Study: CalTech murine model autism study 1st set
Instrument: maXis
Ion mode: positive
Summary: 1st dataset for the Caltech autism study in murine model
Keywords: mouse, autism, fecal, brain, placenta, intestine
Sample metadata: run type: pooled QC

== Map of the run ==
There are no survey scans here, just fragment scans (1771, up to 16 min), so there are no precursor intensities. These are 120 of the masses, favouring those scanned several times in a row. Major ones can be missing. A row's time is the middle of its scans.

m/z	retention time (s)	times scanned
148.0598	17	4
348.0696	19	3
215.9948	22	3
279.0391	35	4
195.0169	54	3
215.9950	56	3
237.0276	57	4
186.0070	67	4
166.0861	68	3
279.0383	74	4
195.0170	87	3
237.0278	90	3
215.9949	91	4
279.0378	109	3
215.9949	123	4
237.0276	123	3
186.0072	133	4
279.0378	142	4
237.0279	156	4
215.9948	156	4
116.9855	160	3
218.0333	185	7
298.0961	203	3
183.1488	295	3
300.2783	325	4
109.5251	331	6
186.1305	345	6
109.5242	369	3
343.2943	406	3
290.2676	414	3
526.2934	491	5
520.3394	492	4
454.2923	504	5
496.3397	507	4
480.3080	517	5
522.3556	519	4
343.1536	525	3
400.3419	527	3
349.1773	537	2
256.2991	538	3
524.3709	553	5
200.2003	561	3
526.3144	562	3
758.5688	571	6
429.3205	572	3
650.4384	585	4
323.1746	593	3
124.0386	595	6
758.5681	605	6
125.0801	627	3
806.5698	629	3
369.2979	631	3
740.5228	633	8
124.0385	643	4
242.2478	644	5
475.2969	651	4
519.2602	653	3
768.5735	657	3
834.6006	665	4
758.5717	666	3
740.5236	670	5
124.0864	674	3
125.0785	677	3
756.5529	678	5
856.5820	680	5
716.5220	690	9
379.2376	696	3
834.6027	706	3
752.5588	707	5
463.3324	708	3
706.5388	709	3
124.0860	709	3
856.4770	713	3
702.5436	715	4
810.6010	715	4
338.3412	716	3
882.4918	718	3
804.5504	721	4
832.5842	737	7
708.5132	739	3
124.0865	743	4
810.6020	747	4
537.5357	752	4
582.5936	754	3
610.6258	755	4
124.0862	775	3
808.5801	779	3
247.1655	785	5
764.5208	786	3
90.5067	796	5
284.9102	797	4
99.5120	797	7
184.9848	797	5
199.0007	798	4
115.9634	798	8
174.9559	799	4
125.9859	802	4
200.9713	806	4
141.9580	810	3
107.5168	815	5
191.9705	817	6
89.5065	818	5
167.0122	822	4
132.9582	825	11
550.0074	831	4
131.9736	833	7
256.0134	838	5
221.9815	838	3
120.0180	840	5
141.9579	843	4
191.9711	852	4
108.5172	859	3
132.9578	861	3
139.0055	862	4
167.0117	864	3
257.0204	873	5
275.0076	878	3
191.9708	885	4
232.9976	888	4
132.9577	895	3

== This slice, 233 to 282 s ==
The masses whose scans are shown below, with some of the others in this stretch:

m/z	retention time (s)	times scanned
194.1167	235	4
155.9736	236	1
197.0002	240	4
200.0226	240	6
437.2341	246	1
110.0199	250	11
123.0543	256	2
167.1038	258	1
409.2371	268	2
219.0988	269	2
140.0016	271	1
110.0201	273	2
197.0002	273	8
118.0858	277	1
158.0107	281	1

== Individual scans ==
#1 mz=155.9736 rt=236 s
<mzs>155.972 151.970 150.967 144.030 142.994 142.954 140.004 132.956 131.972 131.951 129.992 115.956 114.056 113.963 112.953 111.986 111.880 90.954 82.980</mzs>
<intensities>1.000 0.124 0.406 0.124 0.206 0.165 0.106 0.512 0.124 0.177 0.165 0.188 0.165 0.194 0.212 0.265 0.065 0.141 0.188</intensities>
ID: Likely inorganic or metal-containing ion. This scan alone may not settle the call.

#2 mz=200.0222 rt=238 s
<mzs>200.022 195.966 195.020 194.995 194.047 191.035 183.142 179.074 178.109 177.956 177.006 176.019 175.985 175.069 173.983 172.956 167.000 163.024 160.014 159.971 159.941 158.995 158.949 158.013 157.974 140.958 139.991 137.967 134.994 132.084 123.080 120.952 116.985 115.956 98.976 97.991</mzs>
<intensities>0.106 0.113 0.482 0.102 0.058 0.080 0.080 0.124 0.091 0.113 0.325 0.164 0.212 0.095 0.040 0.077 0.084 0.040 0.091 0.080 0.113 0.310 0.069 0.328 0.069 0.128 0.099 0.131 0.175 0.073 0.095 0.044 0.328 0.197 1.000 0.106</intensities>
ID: Reads as calcium adduct ion (CaC6H10NO4+).

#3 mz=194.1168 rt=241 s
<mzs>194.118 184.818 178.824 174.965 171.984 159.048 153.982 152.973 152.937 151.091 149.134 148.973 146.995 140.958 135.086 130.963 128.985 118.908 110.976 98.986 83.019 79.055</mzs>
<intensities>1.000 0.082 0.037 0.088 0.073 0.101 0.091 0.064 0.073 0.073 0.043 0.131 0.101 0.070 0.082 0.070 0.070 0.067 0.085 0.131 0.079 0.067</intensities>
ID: The ion is C11H16NO2+. This scan alone may not settle the call.

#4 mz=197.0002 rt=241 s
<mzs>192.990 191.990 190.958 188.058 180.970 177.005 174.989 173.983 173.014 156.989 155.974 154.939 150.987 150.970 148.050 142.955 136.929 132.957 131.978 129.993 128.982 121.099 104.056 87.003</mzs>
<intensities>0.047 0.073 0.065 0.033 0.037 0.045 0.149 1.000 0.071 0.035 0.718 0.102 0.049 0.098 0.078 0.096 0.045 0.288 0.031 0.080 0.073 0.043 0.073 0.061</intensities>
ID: Likely inorganic or metal-containing ion.

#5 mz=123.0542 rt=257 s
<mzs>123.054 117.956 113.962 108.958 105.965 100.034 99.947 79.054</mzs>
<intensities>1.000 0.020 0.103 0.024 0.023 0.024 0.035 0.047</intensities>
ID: Tentative composition C6H7N2O+. This scan alone may not settle the call.

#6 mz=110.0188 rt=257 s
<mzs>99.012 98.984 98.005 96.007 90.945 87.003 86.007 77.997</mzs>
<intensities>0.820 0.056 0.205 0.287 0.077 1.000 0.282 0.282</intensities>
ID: Likely inorganic or metal-containing ion.

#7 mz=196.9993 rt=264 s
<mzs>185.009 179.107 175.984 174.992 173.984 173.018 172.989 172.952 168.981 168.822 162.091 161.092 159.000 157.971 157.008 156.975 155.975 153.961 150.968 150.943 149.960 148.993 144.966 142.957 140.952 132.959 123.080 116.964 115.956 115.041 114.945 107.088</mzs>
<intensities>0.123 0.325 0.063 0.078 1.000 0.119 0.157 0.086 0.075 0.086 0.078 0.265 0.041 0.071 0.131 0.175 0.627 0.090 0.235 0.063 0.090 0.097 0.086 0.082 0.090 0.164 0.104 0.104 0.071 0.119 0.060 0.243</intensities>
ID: Likely inorganic or metal-containing ion. This scan alone may not settle the call.

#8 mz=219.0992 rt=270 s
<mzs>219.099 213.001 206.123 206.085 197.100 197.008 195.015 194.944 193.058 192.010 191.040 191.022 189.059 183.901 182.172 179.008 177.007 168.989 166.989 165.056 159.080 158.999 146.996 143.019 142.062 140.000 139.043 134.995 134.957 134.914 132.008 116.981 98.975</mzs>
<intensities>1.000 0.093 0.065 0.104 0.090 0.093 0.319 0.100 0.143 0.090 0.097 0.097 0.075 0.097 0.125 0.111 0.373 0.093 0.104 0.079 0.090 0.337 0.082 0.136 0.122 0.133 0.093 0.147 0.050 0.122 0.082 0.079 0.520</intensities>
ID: Tentative composition C11H16NaO3+. This ion alone may not settle the call. Some main peaks are unassigned, so the spectrum may be mixed.

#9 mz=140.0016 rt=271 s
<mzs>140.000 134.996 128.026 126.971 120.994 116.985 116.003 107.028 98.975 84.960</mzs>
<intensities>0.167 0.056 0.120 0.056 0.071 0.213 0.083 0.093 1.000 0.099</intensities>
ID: Likely inorganic or metal-containing ion.

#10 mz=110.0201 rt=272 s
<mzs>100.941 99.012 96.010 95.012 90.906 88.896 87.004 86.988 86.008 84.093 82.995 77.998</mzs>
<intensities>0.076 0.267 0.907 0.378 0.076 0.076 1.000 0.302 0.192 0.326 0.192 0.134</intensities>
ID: Likely inorganic or metal-containing ion. This scan alone may not settle the call.

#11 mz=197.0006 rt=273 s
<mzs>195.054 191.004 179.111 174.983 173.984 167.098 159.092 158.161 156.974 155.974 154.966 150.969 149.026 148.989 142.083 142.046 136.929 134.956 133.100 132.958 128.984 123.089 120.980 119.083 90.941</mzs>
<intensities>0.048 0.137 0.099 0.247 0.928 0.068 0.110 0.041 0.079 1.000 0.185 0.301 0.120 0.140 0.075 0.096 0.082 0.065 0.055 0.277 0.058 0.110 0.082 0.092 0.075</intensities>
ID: Tentative composition C7H5N2O3S+. This scan alone may not settle the call. Some main peaks are unassigned, so the spectrum may be mixed.

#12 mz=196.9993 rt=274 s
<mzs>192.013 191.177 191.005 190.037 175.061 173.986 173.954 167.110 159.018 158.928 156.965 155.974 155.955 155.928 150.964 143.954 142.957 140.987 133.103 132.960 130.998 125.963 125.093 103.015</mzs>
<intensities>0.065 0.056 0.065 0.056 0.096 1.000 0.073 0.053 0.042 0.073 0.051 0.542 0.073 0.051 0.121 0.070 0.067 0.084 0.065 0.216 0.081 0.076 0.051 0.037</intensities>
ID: Likely inorganic or metal-containing ion. This scan alone may not settle the call.

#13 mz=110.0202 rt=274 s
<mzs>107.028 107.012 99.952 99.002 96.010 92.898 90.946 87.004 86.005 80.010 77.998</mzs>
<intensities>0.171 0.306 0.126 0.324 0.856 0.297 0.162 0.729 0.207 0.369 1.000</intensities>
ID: Likely inorganic or metal-containing ion. This scan alone may not settle the call.

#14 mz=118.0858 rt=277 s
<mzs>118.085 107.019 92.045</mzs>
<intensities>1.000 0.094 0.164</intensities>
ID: Tentative composition C5H12NO2+. This scan alone may not settle the call.

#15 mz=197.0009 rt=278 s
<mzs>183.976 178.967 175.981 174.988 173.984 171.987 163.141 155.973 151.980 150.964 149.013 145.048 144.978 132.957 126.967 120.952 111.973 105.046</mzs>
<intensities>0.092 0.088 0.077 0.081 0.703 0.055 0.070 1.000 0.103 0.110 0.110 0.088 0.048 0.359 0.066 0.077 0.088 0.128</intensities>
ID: Likely inorganic or metal-containing ion.

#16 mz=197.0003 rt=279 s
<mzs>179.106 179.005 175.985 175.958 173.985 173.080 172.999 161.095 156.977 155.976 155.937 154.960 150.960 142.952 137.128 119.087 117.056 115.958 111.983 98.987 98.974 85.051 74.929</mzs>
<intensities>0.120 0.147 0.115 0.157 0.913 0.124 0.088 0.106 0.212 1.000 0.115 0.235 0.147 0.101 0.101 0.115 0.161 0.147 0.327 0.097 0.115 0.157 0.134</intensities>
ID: Tentative composition C7H5N2O3S+. This scan alone may not settle the call. Some main peaks are unassigned, so the spectrum may be mixed.

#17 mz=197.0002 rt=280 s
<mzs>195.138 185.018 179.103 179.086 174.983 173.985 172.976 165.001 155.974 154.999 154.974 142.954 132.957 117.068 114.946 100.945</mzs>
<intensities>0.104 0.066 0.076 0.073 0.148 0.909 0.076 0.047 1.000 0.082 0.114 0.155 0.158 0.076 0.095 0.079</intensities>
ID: Likely inorganic or metal-containing ion.

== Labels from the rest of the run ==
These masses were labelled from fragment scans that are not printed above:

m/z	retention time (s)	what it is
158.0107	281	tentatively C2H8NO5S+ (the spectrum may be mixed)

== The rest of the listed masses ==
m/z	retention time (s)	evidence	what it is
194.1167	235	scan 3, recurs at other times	probably C11H16NO2+ (perhaps background, or a peak's tail)
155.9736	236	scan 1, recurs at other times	probably an inorganic or metal-containing ion (perhaps background, or a peak's tail)
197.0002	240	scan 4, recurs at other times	probably an inorganic or metal-containing ion (perhaps background, or a peak's tail)
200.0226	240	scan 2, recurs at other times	probably a calcium adduct ion (perhaps background, or a peak's tail)
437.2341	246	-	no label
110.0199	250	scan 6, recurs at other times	probably an inorganic or metal-containing ion (perhaps background, or a peak's tail)
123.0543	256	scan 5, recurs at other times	tentatively C6H7N2O+ (perhaps background, or a peak's tail)
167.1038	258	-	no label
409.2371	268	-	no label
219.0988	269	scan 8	tentatively C11H16NaO3+ (the spectrum may be mixed)
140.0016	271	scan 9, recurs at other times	probably an inorganic or metal-containing ion (perhaps background, or a peak's tail)
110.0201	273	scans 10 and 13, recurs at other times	probably an inorganic or metal-containing ion (perhaps background, or a peak's tail)
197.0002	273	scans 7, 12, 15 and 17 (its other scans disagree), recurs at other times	probably an inorganic or metal-containing ion (perhaps background, or a peak's tail)
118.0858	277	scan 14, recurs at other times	tentatively C5H12NO2+ (perhaps background, or a peak's tail)